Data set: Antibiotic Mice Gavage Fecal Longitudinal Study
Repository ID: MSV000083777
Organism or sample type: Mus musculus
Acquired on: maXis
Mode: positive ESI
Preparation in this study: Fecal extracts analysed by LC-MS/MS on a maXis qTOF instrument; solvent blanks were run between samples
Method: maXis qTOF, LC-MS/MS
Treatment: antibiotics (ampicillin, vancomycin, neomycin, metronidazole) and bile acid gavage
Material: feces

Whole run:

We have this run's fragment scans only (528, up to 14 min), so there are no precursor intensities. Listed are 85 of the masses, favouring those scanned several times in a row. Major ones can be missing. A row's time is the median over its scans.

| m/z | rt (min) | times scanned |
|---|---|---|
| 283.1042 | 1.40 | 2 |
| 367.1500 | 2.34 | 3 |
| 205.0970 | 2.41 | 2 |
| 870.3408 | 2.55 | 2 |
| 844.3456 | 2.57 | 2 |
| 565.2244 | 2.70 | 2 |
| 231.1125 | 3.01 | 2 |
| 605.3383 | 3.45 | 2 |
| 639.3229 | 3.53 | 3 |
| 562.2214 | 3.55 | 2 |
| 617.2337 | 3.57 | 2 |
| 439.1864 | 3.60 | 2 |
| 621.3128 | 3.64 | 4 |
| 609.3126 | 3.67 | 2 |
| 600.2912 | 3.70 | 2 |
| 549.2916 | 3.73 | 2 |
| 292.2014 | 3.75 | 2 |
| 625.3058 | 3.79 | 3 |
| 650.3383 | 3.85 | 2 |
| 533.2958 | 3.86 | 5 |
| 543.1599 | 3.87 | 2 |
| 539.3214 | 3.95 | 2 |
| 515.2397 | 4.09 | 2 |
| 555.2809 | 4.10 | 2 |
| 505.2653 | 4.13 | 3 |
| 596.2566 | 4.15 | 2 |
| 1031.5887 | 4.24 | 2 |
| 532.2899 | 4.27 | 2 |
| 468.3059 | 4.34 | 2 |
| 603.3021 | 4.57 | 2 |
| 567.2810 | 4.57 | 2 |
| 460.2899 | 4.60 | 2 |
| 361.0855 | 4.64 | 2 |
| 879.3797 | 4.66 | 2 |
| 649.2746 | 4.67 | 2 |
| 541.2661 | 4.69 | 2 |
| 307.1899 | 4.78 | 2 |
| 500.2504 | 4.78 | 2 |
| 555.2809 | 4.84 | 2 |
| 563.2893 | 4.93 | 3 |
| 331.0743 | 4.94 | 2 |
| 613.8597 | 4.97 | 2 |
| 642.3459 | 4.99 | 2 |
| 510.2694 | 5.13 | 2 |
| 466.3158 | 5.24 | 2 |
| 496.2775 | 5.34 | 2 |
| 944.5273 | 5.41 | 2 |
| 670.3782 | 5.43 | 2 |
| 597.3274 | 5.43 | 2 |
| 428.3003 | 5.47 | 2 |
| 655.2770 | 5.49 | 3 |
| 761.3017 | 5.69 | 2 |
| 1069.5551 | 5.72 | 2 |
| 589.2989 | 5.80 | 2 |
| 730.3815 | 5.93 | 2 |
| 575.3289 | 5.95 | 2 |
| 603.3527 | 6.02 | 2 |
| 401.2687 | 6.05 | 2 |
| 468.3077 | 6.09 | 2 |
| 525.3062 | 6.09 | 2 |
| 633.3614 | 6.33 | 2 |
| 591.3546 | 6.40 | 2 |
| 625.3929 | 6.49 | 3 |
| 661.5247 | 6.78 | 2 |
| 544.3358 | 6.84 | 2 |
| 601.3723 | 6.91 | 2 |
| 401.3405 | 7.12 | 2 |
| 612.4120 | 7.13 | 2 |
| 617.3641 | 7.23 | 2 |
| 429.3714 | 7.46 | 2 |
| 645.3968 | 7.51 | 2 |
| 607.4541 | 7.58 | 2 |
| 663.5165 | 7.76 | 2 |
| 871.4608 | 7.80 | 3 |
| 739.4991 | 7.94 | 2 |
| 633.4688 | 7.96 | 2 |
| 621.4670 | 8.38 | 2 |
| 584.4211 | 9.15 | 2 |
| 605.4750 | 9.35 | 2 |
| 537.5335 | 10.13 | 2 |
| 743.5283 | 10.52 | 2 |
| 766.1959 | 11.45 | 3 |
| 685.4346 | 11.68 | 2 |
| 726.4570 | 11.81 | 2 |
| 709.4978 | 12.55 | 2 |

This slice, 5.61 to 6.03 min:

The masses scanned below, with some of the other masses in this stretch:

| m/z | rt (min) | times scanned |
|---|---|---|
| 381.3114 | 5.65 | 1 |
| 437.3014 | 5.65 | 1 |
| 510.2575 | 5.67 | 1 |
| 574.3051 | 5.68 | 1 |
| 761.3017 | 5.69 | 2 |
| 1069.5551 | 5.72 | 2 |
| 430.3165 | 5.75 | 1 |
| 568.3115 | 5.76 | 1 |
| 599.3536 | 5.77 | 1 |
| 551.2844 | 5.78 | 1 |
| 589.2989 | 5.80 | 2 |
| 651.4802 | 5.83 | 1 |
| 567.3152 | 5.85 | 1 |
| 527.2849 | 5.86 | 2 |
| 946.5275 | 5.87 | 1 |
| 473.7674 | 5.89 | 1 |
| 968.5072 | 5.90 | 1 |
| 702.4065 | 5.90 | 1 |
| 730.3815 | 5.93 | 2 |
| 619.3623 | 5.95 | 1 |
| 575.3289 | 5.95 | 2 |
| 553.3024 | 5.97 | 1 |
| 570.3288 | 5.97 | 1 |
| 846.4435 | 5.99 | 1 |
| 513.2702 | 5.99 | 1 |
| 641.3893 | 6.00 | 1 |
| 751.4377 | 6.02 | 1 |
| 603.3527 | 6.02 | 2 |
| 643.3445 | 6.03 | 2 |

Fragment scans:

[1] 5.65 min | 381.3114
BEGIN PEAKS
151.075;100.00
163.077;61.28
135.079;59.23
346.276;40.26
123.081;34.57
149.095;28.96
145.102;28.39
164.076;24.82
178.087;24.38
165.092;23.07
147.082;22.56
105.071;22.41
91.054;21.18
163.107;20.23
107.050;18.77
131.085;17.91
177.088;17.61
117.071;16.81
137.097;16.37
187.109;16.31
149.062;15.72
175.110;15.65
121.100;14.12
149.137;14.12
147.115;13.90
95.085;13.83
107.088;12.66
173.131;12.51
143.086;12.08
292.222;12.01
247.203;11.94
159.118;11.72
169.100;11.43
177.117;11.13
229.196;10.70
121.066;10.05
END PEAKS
Neutral losses: H2O + NH3 to 346.276. Small ions: 163.107 C6H15N2O3+, 145.102 C11H13+, 143.086 C11H11+, 131.085 C10H11+, 123.081 C8H11O+, 121.100 C9H13+, 107.050 C7H7O+, 105.071 C8H9+, 95.085 C7H11+, 91.054 C7H7+. No formula scored well. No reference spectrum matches.

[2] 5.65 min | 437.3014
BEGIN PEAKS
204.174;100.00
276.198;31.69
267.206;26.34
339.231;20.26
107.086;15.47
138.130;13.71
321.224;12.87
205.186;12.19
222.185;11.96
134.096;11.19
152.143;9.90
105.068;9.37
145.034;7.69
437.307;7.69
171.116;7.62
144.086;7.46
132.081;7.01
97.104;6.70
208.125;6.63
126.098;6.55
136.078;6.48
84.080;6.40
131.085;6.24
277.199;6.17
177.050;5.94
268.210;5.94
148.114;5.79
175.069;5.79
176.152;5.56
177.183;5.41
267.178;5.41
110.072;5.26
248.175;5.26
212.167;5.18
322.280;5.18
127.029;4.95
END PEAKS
Best ion formula, uncertain: C24H41N2O5+. A better scan would help confirm this.
Assigned peaks: 339.231 C23H31O2+; 267.206 C15H27N2O2+; 222.185 C14H24NO+; 204.174 C14H22N+; 177.050 C5H9N2O5+; 171.116 C13H15+; 152.143 C10H18N+; 134.096 C9H12N+; 132.081 C9H10N+; 131.085 C10H11+; 107.086 C8H11+; 84.080 C5H10N+

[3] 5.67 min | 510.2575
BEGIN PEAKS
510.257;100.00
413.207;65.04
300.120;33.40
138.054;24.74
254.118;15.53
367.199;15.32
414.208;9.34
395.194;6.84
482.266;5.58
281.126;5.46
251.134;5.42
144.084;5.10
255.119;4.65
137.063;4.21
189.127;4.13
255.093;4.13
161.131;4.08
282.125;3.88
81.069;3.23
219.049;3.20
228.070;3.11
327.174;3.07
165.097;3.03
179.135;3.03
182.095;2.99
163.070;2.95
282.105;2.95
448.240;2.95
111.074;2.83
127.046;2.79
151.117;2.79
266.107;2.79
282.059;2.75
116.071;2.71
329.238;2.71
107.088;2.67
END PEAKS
C26H37N3NaO6+; most likely C26H37N3O6 as [M+Na]+. No structure assigned. Class: Carboxylic acids and derivatives. A better scan would help confirm this.
Assigned peaks: 510.257 precursor; 413.207 C23H29N2O5+ (loss of C3H8NNaO); 327.174 C24H23O+; 282.105 C10H17N3NaO5+; 281.126 C15H18N2NaO2+; 255.093 C18H11N2+; 254.118 C16H16NO2+; 189.127 C13H17O+; 182.095 C13H12N+; 138.054 C7H8NO2+; 116.071 C5H10NO2+; 81.069 C6H9+

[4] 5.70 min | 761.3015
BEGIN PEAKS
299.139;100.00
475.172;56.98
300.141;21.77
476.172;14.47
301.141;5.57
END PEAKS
Tentatively Bilirubin glucuronide, C=CC1=C(C)C(=Cc2[nH]c(Cc3[nH]c(C=C4NC(=O)C(C)=C4C=C)c(C)c3CCC(=O)O)c(CCC(=O)OC3OC(C(=O)O)C(O)C(O)C3O)c2C)NC1=O or a related isomer (C39H44N4O12, [M+H]+). Class: Tetrapyrroles and derivatives.
Structure candidates for C39H44N4O12 [M+H]+, most likely first: Bilirubin glucuronide, C=CC1=C(C)C(=Cc2[nH]c(Cc3[nH]c(C=C4NC(=O)C(C)=C4C=C)c(C)c3CCC(=O)O)c(CCC(=O)OC3OC(C(=O)O)C(O)C(O)C3O)c2C)NC1=O, p=0.23; mono(glucosyluronic acid)bilirubin, C=CC1=C(C)C(=Cc2[nH]c(Cc3[nH]c(C=C4NC(=O)C(C)=C4C=C)c(C)c3CCC(=O)OC3OC(C(=O)O)C(O)C(O)C3O)c(CCC(=O)O)c2C)NC1=O, p=0.21; C=CC1=C(C)C(=Cc2[nH]c(Cc3[nH]c(C=C4NC(=O)C(C)=C4C=C)c(C)c3CCC(=O)O)c(CCC(=O)OC3C(O)C(O)OC(C(=O)O)C3O)c2C)NC1=O, p=0.03; C=CC1=C(C)C(=Cc2[nH]c(Cc3[nH]c(C=C4NC(=O)C(C)=C4C=C)c(C)c3CCC(=O)O)c(CCC(=O)OC3C(O)OC(C(=O)O)C(O)C3O)c2C)NC1=O, p=0.03; other, p=0.50
Assigned peaks: 299.139 C17H19N2O3+

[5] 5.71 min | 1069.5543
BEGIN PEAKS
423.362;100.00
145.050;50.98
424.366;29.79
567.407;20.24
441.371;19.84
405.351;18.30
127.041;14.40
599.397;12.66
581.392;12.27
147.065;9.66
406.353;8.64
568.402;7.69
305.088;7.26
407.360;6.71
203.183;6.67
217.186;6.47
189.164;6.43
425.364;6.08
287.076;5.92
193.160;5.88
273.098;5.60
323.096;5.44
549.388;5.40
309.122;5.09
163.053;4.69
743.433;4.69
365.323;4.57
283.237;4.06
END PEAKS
Tentatively Soyasaponin bg, CC1=C(O)C(=O)CC(OC2CC(C)(C)CC3C4=CCC5C6(C)CCC(OC7OC(C(=O)O)C(O)C(O)C7OC7OC(CO)C(O)C(O)C7OC7OC(C)C(O)C(O)C7O)C(C)(CO)C6CCC5(C)C4(C)CCC23C)O1 or a related isomer (C54H84O21, [M+H]+).
Assigned peaks: 743.433 C42H63O11+; 441.371 C30H49O2+; 425.364 C26H49O4+; 423.362 C30H47O+; 405.351 C30H45+; 323.096 C12H19O10+; 305.088 C12H17O9+; 287.076 C12H15O8+; 189.164 C14H21+; 163.053 C13H7+; 147.065 C6H11O4+; 145.050 C6H9O4+

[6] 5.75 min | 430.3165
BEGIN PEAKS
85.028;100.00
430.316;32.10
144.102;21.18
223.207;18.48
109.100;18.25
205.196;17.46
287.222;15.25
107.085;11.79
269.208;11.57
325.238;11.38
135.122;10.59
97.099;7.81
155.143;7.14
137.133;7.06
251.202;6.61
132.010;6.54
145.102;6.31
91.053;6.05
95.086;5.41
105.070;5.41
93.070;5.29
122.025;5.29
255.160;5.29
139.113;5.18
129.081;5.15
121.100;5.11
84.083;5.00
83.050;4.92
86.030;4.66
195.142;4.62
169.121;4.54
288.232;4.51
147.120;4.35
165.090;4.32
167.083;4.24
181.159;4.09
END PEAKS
Fragments are those of a acylcarnitine. Mass fits CAR 16:1;O2, C23H43NO6, as [M+H]+. The places of the oxygens and of any double bond are not determined.
Assigned peaks: 430.316 precursor; 325.238 C19H33O4+; 287.222 C16H31O4+; 255.160 C14H23O4+; 223.207 C15H27O+; 205.196 C15H25+; 181.159 C12H21O+; 169.121 C10H17O2+; 165.090 C10H13O2+; 155.143 C10H19O+; 145.102 C11H13+; 144.102 C7H14NO2+; 109.100 C8H13+; 107.085 C8H11+; 105.070 C8H9+; 95.086 C7H11+; 93.070 C7H9+; 91.053 C7H7+; 85.028 C4H5O2+; 83.050 C5H7O+

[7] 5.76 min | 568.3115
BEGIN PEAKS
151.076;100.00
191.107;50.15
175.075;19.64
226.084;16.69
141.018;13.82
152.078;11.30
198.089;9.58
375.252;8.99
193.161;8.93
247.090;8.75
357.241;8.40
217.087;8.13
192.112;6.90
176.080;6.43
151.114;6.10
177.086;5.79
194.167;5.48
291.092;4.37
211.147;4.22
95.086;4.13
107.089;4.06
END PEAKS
C29H46NO10+; most likely C29H42O10 as [M+NH4]+. No structure assigned.
Assigned peaks: 375.252 C23H35O4+; 357.241 C23H33O3+; 226.084 C11H14O5+•; 217.087 C13H13O3+; 211.147 C16H19+; 191.107 C12H15O2+; 175.075 C11H11O2+; 151.076 C9H11O2+; 141.018 C6H5O4+; 95.086 C7H11+

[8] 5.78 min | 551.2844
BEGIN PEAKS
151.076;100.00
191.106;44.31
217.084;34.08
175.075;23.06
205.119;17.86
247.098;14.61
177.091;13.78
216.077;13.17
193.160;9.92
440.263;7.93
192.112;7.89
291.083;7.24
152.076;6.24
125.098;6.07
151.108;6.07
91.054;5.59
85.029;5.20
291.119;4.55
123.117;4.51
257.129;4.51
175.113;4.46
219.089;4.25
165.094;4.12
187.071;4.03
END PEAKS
Comes out with scan 7, and together they fit one molecule, C29H42O10, as [M+NH4]+ there and [M+H]+ here. That would make the ion C29H43O10+.
Assigned peaks: 216.077 C13H12O3+•; 191.106 C12H15O2+; 177.091 C11H13O2+; 175.113 C12H15O+; 175.075 C11H11O2+; 151.076 C9H11O2+; 123.117 C9H15+; 91.054 C7H7+; 85.029 C4H5O2+

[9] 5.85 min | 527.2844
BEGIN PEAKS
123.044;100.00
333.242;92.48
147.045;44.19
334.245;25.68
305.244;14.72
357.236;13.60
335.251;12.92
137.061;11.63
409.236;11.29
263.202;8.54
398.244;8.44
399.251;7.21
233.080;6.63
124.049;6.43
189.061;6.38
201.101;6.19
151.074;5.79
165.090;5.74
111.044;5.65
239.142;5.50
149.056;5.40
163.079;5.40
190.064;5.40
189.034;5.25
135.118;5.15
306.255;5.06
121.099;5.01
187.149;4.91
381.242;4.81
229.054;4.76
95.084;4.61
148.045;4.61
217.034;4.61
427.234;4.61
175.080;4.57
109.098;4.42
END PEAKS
C27H43O10+; most likely C27H42O10 as [M+H]+. No structure assigned.
Structure candidates for C27H42O10 [M+H]+, most likely first: O=C(O)CCCCCCCCCCCCCCc1cc(O)cc(OC2OC(C(=O)O)C(O)C(O)C2O)c1 (in silico), p=0.15; other, p=0.85
Assigned peaks: 427.234 C22H35O8+; 409.236 C26H33O4+; 399.251 C25H35O4+; 381.242 C25H33O3+; 333.242 C21H33O3+; 263.202 C17H27O2+; 239.142 C17H19O+; 233.080 C13H13O4+; 229.054 C6H13O9+; 217.034 C8H9O7+; 187.149 C14H19+; 165.090 C10H13O2+; 151.074 C9H11O2+; 123.044 C7H7O2+; 111.044 C6H7O2+

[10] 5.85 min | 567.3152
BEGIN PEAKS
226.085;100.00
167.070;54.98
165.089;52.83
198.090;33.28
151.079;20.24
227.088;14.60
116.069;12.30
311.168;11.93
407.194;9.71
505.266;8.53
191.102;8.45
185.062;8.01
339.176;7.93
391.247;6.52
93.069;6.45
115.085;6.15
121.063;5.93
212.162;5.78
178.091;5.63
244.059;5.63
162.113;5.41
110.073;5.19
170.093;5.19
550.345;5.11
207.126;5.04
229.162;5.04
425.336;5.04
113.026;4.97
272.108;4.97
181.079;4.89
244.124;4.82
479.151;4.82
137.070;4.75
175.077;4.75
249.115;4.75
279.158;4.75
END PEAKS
Small ions: 162.113 C7H16NO3+, 116.069 C5H10NO2+, 93.069 C7H9+. No formula scored well. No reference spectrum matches.

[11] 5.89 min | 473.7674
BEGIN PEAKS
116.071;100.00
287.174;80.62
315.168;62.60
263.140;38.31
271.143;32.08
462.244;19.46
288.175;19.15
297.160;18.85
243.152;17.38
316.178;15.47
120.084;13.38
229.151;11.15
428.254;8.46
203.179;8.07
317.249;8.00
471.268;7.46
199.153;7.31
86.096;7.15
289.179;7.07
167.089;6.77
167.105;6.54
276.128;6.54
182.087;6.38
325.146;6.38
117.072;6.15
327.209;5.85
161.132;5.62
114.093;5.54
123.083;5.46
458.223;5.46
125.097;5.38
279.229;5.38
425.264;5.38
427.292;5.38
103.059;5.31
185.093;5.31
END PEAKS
Small ions: 161.132 C12H17+, 125.097 C8H13O+, 116.071 C5H10NO2+, 86.096 C5H12N+. No formula scored well. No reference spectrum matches.

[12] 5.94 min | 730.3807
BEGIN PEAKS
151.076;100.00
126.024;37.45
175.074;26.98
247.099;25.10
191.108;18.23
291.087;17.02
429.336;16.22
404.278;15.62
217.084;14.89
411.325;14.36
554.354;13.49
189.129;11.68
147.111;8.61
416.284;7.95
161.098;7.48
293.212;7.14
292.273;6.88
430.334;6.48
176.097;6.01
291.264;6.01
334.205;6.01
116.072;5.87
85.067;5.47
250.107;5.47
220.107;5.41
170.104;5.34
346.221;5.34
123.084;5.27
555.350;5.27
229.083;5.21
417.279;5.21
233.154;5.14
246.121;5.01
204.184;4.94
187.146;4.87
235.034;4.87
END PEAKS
Best ion formula, uncertain: C36H60NO12S+.
Structure candidates for C36H59NO12S [M+H]+, most likely first: Cc1c(OC2OC(C(=O)O)C(O)C(O)C2O)cc2c(c1C)OC(C)(CCCC(C)CCCC(C)CCCC(C)C(=O)NCCS(=O)(=O)O)CC2 (in silico), p=0.17; other, p=0.83
Assigned peaks: 430.334 C24H48NO3S+; 429.336 C28H45O3+; 416.284 C22H42NO4S+; 411.325 C28H43O2+; 404.278 C24H38NO4+; 334.205 C16H32NO4S+; 293.212 C18H29O3+; 291.087 C15H15O6+; 250.107 C13H16NO4+; 247.099 C11H19O4S+; 233.154 C15H21O2+; 217.084 C13H13O3+; 175.074 C11H11O2+; 151.076 C9H11O2+

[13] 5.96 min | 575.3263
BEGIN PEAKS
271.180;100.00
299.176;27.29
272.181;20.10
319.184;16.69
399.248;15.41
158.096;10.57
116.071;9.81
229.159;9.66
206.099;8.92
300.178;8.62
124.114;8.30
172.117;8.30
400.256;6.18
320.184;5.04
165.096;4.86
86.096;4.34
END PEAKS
Small ions: 158.096 C11H12N+, 116.071 C5H10NO2+. No formula scored well. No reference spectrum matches.

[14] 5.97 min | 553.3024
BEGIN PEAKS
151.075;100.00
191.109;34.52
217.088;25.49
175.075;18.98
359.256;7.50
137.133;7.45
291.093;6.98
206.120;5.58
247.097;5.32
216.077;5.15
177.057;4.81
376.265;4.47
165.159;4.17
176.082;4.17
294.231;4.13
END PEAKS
Best ion formula, uncertain: C29H45O10+. Another ion of the same compound would help confirm this.
Assigned peaks: 359.256 C23H35O3+; 247.097 C14H15O4+; 175.075 C11H11O2+; 151.075 C9H11O2+; 137.133 C10H17+

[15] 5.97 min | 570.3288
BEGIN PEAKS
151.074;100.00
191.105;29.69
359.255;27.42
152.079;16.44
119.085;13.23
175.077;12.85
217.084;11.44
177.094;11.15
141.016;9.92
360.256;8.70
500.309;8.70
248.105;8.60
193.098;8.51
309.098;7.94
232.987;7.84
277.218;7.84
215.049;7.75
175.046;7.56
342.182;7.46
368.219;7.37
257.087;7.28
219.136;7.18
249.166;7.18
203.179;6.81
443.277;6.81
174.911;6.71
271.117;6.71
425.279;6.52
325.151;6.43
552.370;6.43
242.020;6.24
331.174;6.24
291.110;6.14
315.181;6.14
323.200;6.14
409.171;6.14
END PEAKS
Best ion formula, uncertain: C29H48NO10+. A better scan would help confirm this.
Assigned peaks: 443.277 C27H39O5+; 331.174 C16H27O7+; 315.181 C16H27O6+; 271.117 C13H19O6+; 257.087 C8H17O9+; 219.136 C14H19O2+; 203.179 C15H23+; 191.105 C12H15O2+; 151.074 C9H11O2+; 119.085 C9H11+

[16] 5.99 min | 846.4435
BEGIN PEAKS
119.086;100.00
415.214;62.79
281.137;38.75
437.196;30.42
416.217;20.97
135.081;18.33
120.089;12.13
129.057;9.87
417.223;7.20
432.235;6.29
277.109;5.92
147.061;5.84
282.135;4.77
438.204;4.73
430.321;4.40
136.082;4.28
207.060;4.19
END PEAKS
Best ion formula, uncertain: C48H64NO12+. Another ion of the same compound would help confirm this.
Assigned peaks: 437.196 C26H29O6+; 415.214 C27H29NO3+•; 281.137 C15H21O5+; 135.081 C9H11O+; 119.086 C9H11+

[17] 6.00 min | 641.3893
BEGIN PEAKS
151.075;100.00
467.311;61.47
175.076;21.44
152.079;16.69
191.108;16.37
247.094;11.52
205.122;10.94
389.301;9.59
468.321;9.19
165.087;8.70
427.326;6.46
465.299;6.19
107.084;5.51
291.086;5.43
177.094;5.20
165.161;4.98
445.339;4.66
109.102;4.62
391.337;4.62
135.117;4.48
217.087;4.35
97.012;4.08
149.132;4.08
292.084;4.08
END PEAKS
C34H57O11+; most likely C34H56O11 as [M+H]+. No structure assigned. A better scan would help confirm this.
Assigned peaks: 291.086 C15H15O6+; 217.087 C13H13O3+; 205.122 C13H17O2+; 175.076 C11H11O2+; 151.075 C9H11O2+; 149.132 C11H17+; 135.117 C10H15+

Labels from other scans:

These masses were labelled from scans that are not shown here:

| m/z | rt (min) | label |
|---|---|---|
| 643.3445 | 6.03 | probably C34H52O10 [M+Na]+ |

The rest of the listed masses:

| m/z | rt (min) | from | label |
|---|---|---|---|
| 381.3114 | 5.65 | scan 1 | unlabelled |
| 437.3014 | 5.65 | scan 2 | tentatively C24H41N2O5+ |
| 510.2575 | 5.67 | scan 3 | probably C26H37N3O6 [M+Na]+ |
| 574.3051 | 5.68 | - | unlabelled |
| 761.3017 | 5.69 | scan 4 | tentatively Bilirubin glucuronide or an isomer, C39H44N4O12 [M+H]+ |
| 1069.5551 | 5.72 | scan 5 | tentatively Soyasaponin bg or an isomer, C54H84O21 [M+H]+ |
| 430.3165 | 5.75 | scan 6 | CAR 16:1;O2, C23H43NO6 [M+H]+ |
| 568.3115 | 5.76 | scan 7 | probably C29H42O10 [M+NH4]+ |
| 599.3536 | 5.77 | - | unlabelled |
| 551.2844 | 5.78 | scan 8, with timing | probably [M+H]+ of the molecule that gives 568.3115 (C29H42O10) |
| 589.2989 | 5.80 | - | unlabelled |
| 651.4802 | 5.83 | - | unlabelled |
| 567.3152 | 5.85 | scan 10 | unlabelled |
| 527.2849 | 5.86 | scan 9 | probably C27H42O10 [M+H]+ |
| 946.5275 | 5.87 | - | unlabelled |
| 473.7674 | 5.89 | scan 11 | unlabelled |
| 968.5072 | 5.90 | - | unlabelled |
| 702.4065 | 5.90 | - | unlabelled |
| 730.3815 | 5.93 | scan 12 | tentatively C36H60NO12S+ |
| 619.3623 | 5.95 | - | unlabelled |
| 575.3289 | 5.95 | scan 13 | unlabelled |
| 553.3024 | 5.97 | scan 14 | tentatively C29H45O10+ |
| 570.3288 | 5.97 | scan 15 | tentatively C29H48NO10+ |
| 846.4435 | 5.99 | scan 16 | tentatively C48H64NO12+ |
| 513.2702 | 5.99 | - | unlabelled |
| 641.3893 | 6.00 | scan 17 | probably C34H56O11 [M+H]+ |
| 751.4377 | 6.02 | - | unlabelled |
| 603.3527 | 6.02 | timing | probably [M+H-H2O]+ of the molecule that gives 643.3445 (C34H52O10) |

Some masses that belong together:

- At 5.76 min, 2 masses probably come from one molecule, C29H42O10: 568.3115 [M+NH4]+ and 551.2844 [M+H]+.
- At 6.03 min, 2 masses probably come from one molecule, C34H52O10: 643.3445 [M+Na]+ and 603.3527 [M+H-H2O]+.